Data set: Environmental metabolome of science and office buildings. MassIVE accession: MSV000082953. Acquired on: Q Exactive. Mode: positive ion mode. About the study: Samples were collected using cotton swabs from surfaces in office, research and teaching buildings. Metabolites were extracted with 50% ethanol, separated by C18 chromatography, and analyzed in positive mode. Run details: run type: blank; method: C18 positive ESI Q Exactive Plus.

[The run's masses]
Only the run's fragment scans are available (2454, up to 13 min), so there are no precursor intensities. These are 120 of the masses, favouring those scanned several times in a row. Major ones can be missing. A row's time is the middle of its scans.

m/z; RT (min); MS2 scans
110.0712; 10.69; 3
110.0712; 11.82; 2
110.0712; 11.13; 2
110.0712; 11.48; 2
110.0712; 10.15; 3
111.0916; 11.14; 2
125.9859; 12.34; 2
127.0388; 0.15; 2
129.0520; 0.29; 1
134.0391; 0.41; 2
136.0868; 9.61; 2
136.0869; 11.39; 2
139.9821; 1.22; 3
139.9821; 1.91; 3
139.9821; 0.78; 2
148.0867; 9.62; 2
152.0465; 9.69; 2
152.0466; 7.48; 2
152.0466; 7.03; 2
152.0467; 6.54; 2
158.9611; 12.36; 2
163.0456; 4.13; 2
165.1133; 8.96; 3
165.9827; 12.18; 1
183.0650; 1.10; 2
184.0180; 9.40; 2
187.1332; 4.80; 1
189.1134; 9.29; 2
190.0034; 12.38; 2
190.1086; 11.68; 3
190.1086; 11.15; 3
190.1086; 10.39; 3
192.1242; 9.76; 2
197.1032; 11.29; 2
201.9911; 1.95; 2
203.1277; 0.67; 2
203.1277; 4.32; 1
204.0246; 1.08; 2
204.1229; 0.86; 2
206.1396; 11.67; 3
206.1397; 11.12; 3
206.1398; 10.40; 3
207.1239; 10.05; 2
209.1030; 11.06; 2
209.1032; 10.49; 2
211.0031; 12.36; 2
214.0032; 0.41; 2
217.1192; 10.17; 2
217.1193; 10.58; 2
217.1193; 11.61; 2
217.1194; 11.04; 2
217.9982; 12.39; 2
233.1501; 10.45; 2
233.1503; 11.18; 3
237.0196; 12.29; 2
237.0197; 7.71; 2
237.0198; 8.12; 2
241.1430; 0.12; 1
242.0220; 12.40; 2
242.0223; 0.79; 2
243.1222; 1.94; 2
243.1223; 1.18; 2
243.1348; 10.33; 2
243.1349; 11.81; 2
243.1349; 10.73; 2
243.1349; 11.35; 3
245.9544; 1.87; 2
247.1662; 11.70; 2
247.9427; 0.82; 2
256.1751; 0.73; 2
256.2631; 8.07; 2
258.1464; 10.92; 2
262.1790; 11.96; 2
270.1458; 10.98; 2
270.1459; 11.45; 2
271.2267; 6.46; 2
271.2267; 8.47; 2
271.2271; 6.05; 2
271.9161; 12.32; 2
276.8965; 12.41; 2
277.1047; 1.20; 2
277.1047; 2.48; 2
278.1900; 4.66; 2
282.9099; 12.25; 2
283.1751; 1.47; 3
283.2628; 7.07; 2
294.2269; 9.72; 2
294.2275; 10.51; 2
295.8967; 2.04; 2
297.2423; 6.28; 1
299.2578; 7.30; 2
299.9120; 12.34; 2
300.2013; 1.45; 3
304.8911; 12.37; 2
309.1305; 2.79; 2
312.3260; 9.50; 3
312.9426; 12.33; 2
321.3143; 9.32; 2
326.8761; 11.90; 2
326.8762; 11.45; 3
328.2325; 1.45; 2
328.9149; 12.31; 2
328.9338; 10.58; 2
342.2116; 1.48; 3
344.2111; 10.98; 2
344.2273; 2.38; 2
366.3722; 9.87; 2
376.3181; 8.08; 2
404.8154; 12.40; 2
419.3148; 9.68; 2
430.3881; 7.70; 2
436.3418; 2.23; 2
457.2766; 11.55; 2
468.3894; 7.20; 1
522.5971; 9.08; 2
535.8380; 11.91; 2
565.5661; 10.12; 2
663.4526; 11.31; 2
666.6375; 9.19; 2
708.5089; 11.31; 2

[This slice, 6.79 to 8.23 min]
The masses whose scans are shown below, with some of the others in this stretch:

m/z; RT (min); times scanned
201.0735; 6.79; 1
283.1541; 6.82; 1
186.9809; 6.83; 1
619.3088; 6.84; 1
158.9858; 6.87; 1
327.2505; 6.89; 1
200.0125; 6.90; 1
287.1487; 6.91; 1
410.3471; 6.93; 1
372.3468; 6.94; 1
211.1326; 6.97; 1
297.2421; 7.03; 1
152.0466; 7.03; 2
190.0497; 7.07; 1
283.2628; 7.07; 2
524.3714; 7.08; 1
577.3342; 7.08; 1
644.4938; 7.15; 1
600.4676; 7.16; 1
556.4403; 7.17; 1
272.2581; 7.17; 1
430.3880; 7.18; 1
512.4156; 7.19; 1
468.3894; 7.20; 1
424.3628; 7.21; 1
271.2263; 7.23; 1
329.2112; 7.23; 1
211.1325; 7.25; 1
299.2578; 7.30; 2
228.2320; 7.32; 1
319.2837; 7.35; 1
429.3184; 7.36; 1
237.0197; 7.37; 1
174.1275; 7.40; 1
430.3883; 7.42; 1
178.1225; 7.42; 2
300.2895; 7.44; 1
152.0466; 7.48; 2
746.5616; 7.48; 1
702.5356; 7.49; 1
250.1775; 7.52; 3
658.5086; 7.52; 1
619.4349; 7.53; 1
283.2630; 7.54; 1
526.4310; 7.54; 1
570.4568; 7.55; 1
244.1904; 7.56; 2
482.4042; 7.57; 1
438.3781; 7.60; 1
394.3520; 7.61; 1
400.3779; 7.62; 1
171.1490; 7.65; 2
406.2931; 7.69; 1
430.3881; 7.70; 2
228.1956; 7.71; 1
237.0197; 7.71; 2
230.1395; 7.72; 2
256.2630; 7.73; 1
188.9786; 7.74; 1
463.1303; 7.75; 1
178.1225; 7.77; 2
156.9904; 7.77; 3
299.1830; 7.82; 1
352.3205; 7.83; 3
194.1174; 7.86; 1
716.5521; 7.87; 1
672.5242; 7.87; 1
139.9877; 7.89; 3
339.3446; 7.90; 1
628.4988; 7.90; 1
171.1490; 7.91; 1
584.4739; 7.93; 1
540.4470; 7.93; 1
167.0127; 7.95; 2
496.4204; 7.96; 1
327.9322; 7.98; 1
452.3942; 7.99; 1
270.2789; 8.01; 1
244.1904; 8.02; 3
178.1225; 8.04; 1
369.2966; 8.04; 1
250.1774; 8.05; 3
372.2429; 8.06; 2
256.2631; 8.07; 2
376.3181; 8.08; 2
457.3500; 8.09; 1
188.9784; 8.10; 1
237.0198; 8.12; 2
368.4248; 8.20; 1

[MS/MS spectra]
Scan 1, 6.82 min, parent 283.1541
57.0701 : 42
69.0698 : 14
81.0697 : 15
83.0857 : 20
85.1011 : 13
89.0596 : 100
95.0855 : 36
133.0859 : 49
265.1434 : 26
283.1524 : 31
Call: C15H23O5+; most likely C15H22O5 as [M+H]+. No structure assigned.
Peak assignments:
  283.1524 = precursor
  265.1434 = C15H21O4+
  133.0859 = C6H13O3+
  95.0855 = C7H11+
  89.0596 = C4H9O2+
  85.1011 = C6H13+
  83.0857 = C6H11+
  81.0697 = C6H9+
  69.0698 = C5H9+
  57.0701 = C4H9+

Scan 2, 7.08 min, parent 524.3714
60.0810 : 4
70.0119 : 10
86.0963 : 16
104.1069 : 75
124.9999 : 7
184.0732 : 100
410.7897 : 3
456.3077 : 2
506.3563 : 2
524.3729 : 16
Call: Lipid: LPC 18:0 (C26H54NO7P, [M+H]+). Branching and the place of the chain on the backbone are not determined.
Peak assignments:
  524.3729 = precursor
  184.0732 = C5H15NO4P+
  124.9999 = C2H6O4P+
  104.1069 = C5H14NO+
  86.0963 = C5H12N+

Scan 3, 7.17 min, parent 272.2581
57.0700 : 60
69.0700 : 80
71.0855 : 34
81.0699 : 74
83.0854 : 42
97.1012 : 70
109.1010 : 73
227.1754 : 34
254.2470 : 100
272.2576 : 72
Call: Ion formula C16H34NO2+; adduct and structure open. Class: Fatty Acyls.
Peak assignments:
  272.2576 = precursor
  254.2470 = C16H32NO+
  109.1010 = C8H13+
  97.1012 = C7H13+
  83.0854 = C6H11+
  81.0699 = C6H9+
  71.0855 = C5H11+
  69.0700 = C5H9+
  57.0700 = C4H9+

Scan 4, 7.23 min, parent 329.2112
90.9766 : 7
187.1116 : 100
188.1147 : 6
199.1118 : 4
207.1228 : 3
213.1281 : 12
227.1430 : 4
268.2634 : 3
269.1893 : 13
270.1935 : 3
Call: C21H29O3+; most likely C21H28O3 as [M+H]+. No structure assigned. Class: Prenol lipids.
Peak assignments:
  269.1893 = C19H25O+
  213.1281 = C15H17O+
  187.1116 = C13H15O+
Structure candidates for C21H28O3 [M+H]+, most likely first:
  methyl 7-oxodehydroabietate, COC(=O)C1(C)CCCC2(C)c3ccc(C(C)C)cc3C(=O)CC12 0.49
  COC(=O)C1(C)CCCC2(C)c3cc(O)c(C(C)C)cc3C=CC12 0.14
  C=C(C)c1cc(O)cc2c1CCC1C(C)(C(=O)OC)CCCC21C 0.06
  other 0.31

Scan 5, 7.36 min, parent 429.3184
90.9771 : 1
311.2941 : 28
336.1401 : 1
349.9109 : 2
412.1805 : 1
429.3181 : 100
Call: C22H46NaO6+; most likely C22H46O6 as [M+Na]+. No structure assigned. Another ion of the same compound would help confirm this.
Peak assignments:
  429.3181 = precursor
  311.2941 = C20H39O2+

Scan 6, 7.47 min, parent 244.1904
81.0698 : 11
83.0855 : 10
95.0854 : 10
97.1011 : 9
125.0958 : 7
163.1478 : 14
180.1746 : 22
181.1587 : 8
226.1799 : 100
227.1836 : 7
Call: C13H26NO3+; most likely C13H25NO3 as [M+H]+. No structure assigned.
Peak assignments:
  226.1799 = C13H24NO2+
  181.1587 = C12H21O+
  180.1746 = C12H22N+
  163.1478 = C12H19+
  125.0958 = C8H13O+
  97.1011 = C7H13+
  95.0854 = C7H11+
  83.0855 = C6H11+
  81.0698 = C6H9+
Structure candidates for C13H25NO3 [M+H]+, most likely first:
  13-amino-13-oxotridecanoic acid, NC(=O)CCCCCCCCCCCC(=O)O (in silico) 0.21
  other 0.79

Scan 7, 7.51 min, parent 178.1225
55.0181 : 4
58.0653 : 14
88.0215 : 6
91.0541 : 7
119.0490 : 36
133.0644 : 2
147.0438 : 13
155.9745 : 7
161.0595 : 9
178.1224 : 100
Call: Ion formula C11H16NO+; adduct and structure open.
Peak assignments:
  178.1224 = precursor
  133.0644 = C9H9O+
  119.0490 = C8H7O+
  91.0541 = C7H7+
  58.0653 = C3H8N+
  55.0181 = C3H3O+
Structure candidates for C11H16NO [M]+, most likely first:
  trimethyl(phenacyl)azanium, C[N+](C)(C)CC(=O)c1ccccc1 0.29
  (2-formylphenyl)methyl-trimethylazanium, C[N+](C)(C)Cc1ccccc1C=O 0.06
  other 0.65

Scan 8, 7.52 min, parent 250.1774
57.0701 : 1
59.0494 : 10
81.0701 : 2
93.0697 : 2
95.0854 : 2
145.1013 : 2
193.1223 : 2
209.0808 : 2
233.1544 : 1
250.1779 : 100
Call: Ion formula C13H25NNaO2+; adduct and structure open. Another ion of the same compound would help confirm this.
Peak assignments:
  250.1779 = precursor
  145.1013 = C11H13+
  95.0854 = C7H11+
  93.0697 = C7H9+
  81.0701 = C6H9+
  59.0494 = C3H7O+
  57.0701 = C4H9+

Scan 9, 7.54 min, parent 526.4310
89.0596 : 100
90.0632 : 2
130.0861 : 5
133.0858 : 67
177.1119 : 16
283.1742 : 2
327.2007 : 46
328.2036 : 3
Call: C27H60NO8+; most likely C27H56O8 as [M+NH4]+. No structure assigned.
Peak assignments:
  327.2007 = C14H31O8+
Structure candidates for C27H56O8 [M+NH4]+, most likely first:
  CCCCCCCCCCCCCOCCOCCOCCOCCOCCOCCOCCO 0.19
  CCCCCCCCCCCC(C)OCCOCCOCCOCCOCCOCCOCCO (in silico) 0.10
  other 0.71

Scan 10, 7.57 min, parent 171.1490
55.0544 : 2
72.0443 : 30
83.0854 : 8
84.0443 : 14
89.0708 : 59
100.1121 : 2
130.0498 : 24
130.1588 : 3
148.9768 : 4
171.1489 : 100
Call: C9H19N2O+; most likely C9H18N2O as [M+H]+. No structure assigned.
Peak assignments:
  171.1489 = precursor
  89.0708 = C3H9N2O+
  84.0443 = C4H6NO+
  83.0854 = C6H11+
  72.0443 = C3H6NO+
Structure candidates for C9H18N2O [M+H]+, most likely first:
  3-Cyclohexyl-1,1-dimethylurea, CN(C)C(=O)NC1CCCCC1 0.14
  other 0.86

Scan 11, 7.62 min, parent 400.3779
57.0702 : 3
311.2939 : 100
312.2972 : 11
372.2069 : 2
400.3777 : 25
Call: Ion formula C24H50NO3+; adduct and structure open.
Peak assignments:
  400.3777 = precursor
  311.2939 = C20H39O2+
Structure candidates for C24H50NO3 [M]+, most likely first:
  2-hydroxyethyl-dimethyl-(2-octadecanoyloxyethyl)azanium, CCCCCCCCCCCCCCCCCC(=O)OCC[N+](C)(C)CCO 0.42
  other 0.58

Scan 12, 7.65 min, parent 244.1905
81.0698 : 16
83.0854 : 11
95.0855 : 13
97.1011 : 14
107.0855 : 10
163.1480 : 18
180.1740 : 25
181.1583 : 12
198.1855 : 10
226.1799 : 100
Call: C13H26NO3+; most likely C13H25NO3 as [M+H]+. No structure assigned. Class: Fatty Acyls.
Peak assignments:
  226.1799 = C13H24NO2+
  198.1855 = C12H24NO+
  181.1583 = C12H21O+
  180.1740 = C12H22N+
  163.1480 = C12H19+
  107.0855 = C8H11+
  97.1011 = C7H13+
  95.0855 = C7H11+
  83.0854 = C6H11+
  81.0698 = C6H9+
Structure candidates for C13H25NO3 [M+H]+, most likely first:
  13-amino-13-oxotridecanoic acid, NC(=O)CCCCCCCCCCCC(=O)O (in silico) 0.21
  other 0.79

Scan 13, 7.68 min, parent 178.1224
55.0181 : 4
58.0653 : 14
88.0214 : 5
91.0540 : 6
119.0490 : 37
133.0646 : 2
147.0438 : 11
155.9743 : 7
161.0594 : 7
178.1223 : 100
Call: Ion formula C11H16NO+; adduct and structure open.
Peak assignments:
  178.1223 = precursor
  133.0646 = C9H9O+
  119.0490 = C8H7O+
  91.0540 = C7H7+
  58.0653 = C3H8N+
  55.0181 = C3H3O+
Structure candidates for C11H16NO [M]+, most likely first:
  trimethyl(phenacyl)azanium, C[N+](C)(C)CC(=O)c1ccccc1 0.29
  (2-formylphenyl)methyl-trimethylazanium, C[N+](C)(C)Cc1ccccc1C=O 0.06
  other 0.65

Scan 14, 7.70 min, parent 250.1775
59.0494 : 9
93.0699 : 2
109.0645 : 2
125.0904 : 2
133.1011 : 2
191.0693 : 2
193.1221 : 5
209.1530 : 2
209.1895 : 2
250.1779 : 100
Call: Ion formula C13H25NNaO2+; adduct and structure open. Another ion of the same compound would help confirm this.
Peak assignments:
  250.1779 = precursor
  209.1530 = C13H21O2+
  133.1011 = C10H13+
  109.0645 = C7H9O+
  93.0699 = C7H9+
  59.0494 = C3H7O+

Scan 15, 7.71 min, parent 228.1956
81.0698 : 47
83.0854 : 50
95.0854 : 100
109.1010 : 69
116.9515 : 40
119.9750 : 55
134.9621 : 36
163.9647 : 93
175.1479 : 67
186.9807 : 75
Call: Ion formula C13H26NO2+; adduct and structure open.
Peak assignments:
  175.1479 = C13H19+
  109.1010 = C8H13+
  95.0854 = C7H11+
  83.0854 = C6H11+
  81.0698 = C6H9+

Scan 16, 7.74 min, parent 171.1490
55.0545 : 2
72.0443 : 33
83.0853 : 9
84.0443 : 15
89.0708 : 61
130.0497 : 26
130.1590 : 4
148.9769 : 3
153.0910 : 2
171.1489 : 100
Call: C9H19N2O+; most likely C9H18N2O as [M+H]+. No structure assigned.
Peak assignments:
  171.1489 = precursor
  89.0708 = C3H9N2O+
  84.0443 = C4H6NO+
  83.0853 = C6H11+
  72.0443 = C3H6NO+
Structure candidates for C9H18N2O [M+H]+, most likely first:
  3-Cyclohexyl-1,1-dimethylurea, CN(C)C(=O)NC1CCCCC1 0.14
  other 0.86

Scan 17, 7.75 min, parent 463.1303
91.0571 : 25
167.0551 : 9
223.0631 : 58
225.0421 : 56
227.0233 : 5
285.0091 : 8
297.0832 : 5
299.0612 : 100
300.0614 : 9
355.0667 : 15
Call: Likely siloxane background ion.

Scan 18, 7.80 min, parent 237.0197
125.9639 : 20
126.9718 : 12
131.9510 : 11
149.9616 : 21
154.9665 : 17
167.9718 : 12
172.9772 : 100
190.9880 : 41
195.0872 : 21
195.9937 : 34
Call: Likely inorganic or metal-containing ion.

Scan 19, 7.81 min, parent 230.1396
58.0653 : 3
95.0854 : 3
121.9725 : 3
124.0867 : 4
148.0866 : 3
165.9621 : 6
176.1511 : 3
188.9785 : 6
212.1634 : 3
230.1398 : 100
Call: Tentative composition C12H16N5+. Another ion of the same compound would help confirm this.

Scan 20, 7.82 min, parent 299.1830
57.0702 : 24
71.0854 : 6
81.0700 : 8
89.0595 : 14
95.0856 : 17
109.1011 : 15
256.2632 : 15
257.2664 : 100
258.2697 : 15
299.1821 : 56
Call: Tentative composition C14H28NaO5+. This scan alone may not settle the call.

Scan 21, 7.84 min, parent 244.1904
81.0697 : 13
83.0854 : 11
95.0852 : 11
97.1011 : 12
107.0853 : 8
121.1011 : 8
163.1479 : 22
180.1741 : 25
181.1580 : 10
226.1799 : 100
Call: C13H26NO3+; most likely C13H25NO3 as [M+H]+. No structure assigned.
Peak assignments:
  226.1799 = C13H24NO2+
  181.1580 = C12H21O+
  180.1741 = C12H22N+
  163.1479 = C12H19+
  121.1011 = C9H13+
  107.0853 = C8H11+
  97.1011 = C7H13+
  95.0852 = C7H11+
  83.0854 = C6H11+
  81.0697 = C6H9+
Structure candidates for C13H25NO3 [M+H]+, most likely first:
  13-amino-13-oxotridecanoic acid, NC(=O)CCCCCCCCCCCC(=O)O (in silico) 0.21
  other 0.79

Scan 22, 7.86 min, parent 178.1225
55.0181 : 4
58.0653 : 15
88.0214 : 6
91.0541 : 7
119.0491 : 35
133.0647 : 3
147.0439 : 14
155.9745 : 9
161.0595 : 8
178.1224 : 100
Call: Ion formula C11H16NO+; adduct and structure open.
Peak assignments:
  178.1224 = precursor
  133.0647 = C9H9O+
  119.0491 = C8H7O+
  91.0541 = C7H7+
  58.0653 = C3H8N+
  55.0181 = C3H3O+
Structure candidates for C11H16NO [M]+, most likely first:
  trimethyl(phenacyl)azanium, C[N+](C)(C)CC(=O)c1ccccc1 0.29
  (2-formylphenyl)methyl-trimethylazanium, C[N+](C)(C)Cc1ccccc1C=O 0.06
  other 0.65

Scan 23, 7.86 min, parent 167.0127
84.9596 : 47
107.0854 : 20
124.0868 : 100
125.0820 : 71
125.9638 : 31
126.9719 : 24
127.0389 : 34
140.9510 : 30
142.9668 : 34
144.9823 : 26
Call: Likely inorganic or metal-containing ion. This scan alone may not settle the call.

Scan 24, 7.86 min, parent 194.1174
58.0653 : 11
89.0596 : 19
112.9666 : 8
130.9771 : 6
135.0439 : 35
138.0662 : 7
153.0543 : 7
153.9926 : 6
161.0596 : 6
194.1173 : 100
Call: C11H16NO2+; most likely C11H15NO2 as [M+H]+. No structure assigned.
Peak assignments:
  194.1173 = precursor
  135.0439 = C8H7O2+
  58.0653 = C3H8N+

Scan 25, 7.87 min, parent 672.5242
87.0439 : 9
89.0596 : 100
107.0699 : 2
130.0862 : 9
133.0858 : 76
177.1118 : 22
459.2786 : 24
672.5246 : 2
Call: C34H74NO11+; most likely C34H70O11 as [M+NH4]+. No structure assigned.
Peak assignments:
  672.5246 = precursor
  459.2786 = C20H43O11+
  177.1118 = C8H17O4+
  133.0858 = C6H13O3+
  89.0596 = C4H9O2+
  87.0439 = C4H7O2+
Structure candidates for C34H70O11 [M+NH4]+, most likely first:
  CCCCCCCCCCCCCCOCCOCCOCCOCCOCCOCCOCCOCCOCCOCCO 0.28
  CCCCCCCCCCCCC(C)OCCOCCOCCOCCOCCOCCOCCOCCOCCOCCO (in silico) 0.05
  other 0.67

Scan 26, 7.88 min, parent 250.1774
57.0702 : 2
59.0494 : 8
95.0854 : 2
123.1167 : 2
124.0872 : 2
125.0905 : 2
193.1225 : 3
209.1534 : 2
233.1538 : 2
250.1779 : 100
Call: Ion formula C13H25NNaO2+; adduct and structure open. Another ion of the same compound would help confirm this.
Peak assignments:
  250.1779 = precursor
  209.1534 = C13H21O2+
  123.1167 = C9H15+
  95.0854 = C7H11+
  59.0494 = C3H7O+
  57.0702 = C4H9+

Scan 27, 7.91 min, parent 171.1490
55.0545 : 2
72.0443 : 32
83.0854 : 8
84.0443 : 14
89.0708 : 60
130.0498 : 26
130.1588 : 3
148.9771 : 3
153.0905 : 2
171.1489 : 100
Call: C9H19N2O+; most likely C9H18N2O as [M+H]+. No structure assigned.
Peak assignments:
  171.1489 = precursor
  89.0708 = C3H9N2O+
  84.0443 = C4H6NO+
  83.0854 = C6H11+
  72.0443 = C3H6NO+
  55.0545 = C4H7+
Structure candidates for C9H18N2O [M+H]+, most likely first:
  3-Cyclohexyl-1,1-dimethylurea, CN(C)C(=O)NC1CCCCC1 0.14
  other 0.86

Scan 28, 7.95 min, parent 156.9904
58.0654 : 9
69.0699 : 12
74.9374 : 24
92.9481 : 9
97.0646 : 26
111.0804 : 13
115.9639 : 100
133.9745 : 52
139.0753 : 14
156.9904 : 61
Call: Likely inorganic or metal-containing ion. This scan alone may not settle the call.

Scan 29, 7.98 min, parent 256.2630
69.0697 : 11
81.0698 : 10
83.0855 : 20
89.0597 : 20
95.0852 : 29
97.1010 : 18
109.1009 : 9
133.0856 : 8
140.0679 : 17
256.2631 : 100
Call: Tentative composition C16H34NO+.
Peak assignments:
  256.2631 = precursor
  109.1009 = C8H13+
  97.1010 = C7H13+
  95.0852 = C7H11+
  83.0855 = C6H11+
  81.0698 = C6H9+
  69.0697 = C5H9+

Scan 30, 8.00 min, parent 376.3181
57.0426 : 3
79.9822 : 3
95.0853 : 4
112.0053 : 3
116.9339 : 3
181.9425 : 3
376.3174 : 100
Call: Ion formula C22H43NNaO2+; adduct and structure open. Another ion of the same compound would help confirm this.

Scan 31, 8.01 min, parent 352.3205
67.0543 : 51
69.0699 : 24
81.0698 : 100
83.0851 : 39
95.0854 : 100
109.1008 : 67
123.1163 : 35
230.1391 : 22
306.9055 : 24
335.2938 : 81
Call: A weak lead: FA 22:3, C22H38O2, [M+NH4]+.
Peak assignments:
  335.2938 = C22H39O2+
  123.1163 = C9H15+
  109.1008 = C8H13+
  95.0854 = C7H11+
  83.0851 = C6H11+
  81.0698 = C6H9+
  69.0699 = C5H9+
  67.0543 = C5H7+

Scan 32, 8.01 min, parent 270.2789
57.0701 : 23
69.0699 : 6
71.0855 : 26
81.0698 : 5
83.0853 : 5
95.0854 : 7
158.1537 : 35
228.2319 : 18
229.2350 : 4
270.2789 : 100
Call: C17H36NO+; most likely C17H35NO as [M+H]+. No structure assigned.
Peak assignments:
  270.2789 = precursor
  228.2319 = C14H30NO+
  158.1537 = C9H20NO+
  95.0854 = C7H11+
  83.0853 = C6H11+
  81.0698 = C6H9+
  71.0855 = C5H11+
  69.0699 = C5H9+
  57.0701 = C4H9+

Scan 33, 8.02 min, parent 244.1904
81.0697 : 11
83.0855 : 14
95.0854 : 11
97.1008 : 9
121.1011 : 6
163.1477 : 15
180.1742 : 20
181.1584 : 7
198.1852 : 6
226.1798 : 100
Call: C13H26NO3+; most likely C13H25NO3 as [M+H]+. No structure assigned.
Peak assignments:
  226.1798 = C13H24NO2+
  198.1852 = C12H24NO+
  181.1584 = C12H21O+
  180.1742 = C12H22N+
  163.1477 = C12H19+
  121.1011 = C9H13+
  97.1008 = C7H13+
  95.0854 = C7H11+
  83.0855 = C6H11+
  81.0697 = C6H9+
Structure candidates for C13H25NO3 [M+H]+, most likely first:
  13-amino-13-oxotridecanoic acid, NC(=O)CCCCCCCCCCCC(=O)O (in silico) 0.21
  other 0.79

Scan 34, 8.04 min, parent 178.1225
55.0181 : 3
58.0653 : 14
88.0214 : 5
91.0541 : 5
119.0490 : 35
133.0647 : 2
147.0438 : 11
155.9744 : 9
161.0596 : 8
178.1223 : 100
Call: Ion formula C11H16NO+; adduct and structure open.
Peak assignments:
  178.1223 = precursor
  133.0647 = C9H9O+
  119.0490 = C8H7O+
  91.0541 = C7H7+
  58.0653 = C3H8N+
  55.0181 = C3H3O+
Structure candidates for C11H16NO [M]+, most likely first:
  trimethyl(phenacyl)azanium, C[N+](C)(C)CC(=O)c1ccccc1 0.29
  (2-formylphenyl)methyl-trimethylazanium, C[N+](C)(C)Cc1ccccc1C=O 0.06
  other 0.65

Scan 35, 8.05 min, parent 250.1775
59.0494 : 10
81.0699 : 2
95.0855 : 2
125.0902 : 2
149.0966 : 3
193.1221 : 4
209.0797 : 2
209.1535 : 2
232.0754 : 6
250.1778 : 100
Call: Ion formula C13H25NNaO2+; adduct and structure open. Another ion of the same compound would help confirm this.
Peak assignments:
  250.1778 = precursor
  209.1535 = C13H21O2+
  149.0966 = C10H13O+
  95.0855 = C7H11+
  81.0699 = C6H9+
  59.0494 = C3H7O+

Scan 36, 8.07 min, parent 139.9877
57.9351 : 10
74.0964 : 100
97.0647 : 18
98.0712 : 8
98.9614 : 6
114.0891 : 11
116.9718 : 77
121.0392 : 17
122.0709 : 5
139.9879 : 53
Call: Likely inorganic or metal-containing ion. This scan alone may not settle the call.

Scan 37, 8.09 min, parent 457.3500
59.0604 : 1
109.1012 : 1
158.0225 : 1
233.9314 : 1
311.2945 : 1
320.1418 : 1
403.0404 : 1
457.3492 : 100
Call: Ion formula C24H50NaO6+; adduct and structure open. Another ion of the same compound would help confirm this.

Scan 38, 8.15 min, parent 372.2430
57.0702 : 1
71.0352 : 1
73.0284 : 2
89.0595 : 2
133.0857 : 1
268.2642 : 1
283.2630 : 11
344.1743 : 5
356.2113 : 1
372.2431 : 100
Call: Tentative composition C25H30N3+.

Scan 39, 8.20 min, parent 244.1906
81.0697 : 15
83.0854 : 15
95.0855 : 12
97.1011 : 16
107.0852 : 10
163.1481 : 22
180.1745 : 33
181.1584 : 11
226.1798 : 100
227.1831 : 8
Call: C13H26NO3+; most likely C13H25NO3 as [M+H]+. No structure assigned.
Peak assignments:
  226.1798 = C13H24NO2+
  181.1584 = C12H21O+
  180.1745 = C12H22N+
  163.1481 = C12H19+
  107.0852 = C8H11+
  97.1011 = C7H13+
  95.0855 = C7H11+
  83.0854 = C6H11+
  81.0697 = C6H9+
Structure candidates for C13H25NO3 [M+H]+, most likely first:
  13-amino-13-oxotridecanoic acid, NC(=O)CCCCCCCCCCCC(=O)O (in silico) 0.21
  other 0.79

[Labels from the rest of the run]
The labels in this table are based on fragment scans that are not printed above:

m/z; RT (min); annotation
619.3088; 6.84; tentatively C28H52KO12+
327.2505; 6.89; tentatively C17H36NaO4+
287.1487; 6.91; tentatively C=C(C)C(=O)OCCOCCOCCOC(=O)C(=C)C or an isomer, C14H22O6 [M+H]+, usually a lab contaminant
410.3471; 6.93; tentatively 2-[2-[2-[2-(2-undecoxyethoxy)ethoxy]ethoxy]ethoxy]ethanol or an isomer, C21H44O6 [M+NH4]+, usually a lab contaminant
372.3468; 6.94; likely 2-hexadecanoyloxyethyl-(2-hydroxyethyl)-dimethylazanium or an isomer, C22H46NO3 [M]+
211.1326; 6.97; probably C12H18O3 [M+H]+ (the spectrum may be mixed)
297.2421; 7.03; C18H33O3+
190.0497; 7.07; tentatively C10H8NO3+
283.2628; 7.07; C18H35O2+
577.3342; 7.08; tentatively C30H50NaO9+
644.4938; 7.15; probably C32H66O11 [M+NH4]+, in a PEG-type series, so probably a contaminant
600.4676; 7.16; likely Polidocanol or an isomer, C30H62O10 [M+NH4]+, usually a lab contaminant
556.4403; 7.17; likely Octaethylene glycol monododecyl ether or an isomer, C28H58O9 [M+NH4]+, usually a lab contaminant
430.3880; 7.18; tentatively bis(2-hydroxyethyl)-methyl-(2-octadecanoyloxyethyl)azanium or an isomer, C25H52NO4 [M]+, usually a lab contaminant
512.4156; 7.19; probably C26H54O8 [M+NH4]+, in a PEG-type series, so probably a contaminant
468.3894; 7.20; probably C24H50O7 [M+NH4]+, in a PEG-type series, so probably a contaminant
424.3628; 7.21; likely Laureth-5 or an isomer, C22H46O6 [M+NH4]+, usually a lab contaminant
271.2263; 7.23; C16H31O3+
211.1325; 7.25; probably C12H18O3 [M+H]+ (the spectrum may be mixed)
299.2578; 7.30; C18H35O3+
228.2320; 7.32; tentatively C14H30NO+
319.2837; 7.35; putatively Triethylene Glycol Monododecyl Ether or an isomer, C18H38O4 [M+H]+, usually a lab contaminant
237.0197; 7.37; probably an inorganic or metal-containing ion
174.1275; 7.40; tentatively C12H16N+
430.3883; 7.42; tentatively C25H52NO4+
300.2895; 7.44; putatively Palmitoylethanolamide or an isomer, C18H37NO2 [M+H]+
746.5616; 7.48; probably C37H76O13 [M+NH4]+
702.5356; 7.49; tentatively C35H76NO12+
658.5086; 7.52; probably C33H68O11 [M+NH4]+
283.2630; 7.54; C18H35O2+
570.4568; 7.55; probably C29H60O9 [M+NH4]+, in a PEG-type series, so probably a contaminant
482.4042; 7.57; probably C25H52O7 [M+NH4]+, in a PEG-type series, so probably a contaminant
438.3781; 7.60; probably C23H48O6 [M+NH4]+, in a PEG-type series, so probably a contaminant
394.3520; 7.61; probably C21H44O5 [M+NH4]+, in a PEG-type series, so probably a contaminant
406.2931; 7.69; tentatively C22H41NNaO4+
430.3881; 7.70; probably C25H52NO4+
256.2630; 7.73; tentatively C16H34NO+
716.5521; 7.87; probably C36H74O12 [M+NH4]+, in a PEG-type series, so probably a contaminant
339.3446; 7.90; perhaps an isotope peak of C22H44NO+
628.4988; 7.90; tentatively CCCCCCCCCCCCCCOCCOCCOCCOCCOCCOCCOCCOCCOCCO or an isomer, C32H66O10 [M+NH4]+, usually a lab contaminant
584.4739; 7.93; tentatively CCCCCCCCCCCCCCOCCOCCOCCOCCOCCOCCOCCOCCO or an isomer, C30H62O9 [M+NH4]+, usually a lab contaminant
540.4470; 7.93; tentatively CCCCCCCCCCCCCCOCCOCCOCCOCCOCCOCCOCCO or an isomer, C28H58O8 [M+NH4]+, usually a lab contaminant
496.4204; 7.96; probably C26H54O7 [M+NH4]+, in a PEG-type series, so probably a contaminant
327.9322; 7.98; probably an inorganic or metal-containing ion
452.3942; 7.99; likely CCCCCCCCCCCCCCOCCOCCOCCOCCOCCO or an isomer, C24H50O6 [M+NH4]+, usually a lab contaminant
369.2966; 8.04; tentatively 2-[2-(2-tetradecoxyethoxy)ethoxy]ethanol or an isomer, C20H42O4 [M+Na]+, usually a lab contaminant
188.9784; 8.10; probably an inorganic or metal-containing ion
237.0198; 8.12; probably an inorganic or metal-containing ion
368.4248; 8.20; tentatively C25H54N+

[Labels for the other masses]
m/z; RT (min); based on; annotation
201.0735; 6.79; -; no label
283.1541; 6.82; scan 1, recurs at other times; probably C15H22O5 [M+H]+ (perhaps background, or a peak's tail)
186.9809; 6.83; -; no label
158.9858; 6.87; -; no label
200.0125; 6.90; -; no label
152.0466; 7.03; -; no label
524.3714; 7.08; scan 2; LPC 18:0, C26H54NO7P [M+H]+
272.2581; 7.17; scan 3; C16H34NO2+
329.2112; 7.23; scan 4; probably C21H28O3 [M+H]+
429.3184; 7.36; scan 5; probably C22H46O6 [M+Na]+
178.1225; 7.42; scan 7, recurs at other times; C11H16NO+ (perhaps background, or a peak's tail)
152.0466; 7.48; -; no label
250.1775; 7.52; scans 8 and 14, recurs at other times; probably C13H25NNaO2+ (perhaps background, or a peak's tail)
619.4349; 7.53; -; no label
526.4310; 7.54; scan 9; probably C27H56O8 [M+NH4]+, in a PEG-type series, so probably a contaminant
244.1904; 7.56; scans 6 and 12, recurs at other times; probably C13H25NO3 [M+H]+ (perhaps background, or a peak's tail)
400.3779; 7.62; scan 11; C24H50NO3+
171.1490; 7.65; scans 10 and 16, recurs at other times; probably C9H18N2O [M+H]+ (perhaps background, or a peak's tail)
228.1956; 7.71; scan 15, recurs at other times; C13H26NO2+ (perhaps background, or a peak's tail)
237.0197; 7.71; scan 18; probably an inorganic or metal-containing ion
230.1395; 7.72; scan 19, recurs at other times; tentatively C12H16N5+ (perhaps background, or a peak's tail)
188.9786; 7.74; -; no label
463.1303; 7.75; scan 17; probably a siloxane background ion
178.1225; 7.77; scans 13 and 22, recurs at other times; C11H16NO+ (perhaps background, or a peak's tail)
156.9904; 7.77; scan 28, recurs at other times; probably an inorganic or metal-containing ion (perhaps background, or a peak's tail)
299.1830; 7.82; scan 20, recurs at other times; tentatively C14H28NaO5+ (perhaps background, or a peak's tail)
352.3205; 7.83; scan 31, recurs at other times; tentatively FA 22:3, C22H38O2 [M+NH4]+ (perhaps background, or a peak's tail)
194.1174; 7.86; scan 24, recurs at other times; probably C11H15NO2 [M+H]+ (perhaps background, or a peak's tail)
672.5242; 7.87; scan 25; probably C34H70O11 [M+NH4]+, in a PEG-type series, so probably a contaminant
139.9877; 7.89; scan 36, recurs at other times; probably an inorganic or metal-containing ion (perhaps background, or a peak's tail)
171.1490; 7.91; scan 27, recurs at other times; probably C9H18N2O [M+H]+ (perhaps background, or a peak's tail)
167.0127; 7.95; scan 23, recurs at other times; probably an inorganic or metal-containing ion (perhaps background, or a peak's tail)
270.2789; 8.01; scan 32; probably C17H35NO [M+H]+
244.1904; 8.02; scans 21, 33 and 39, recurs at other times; probably C13H25NO3 [M+H]+ (perhaps background, or a peak's tail)
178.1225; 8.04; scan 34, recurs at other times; C11H16NO+ (perhaps background, or a peak's tail)
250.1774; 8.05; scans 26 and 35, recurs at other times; probably C13H25NNaO2+ (perhaps background, or a peak's tail)
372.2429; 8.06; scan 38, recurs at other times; tentatively C25H30N3+ (perhaps background, or a peak's tail)
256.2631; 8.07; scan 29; tentatively C16H34NO+
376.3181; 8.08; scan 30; probably C22H43NNaO2+
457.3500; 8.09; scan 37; probably C24H50NaO6+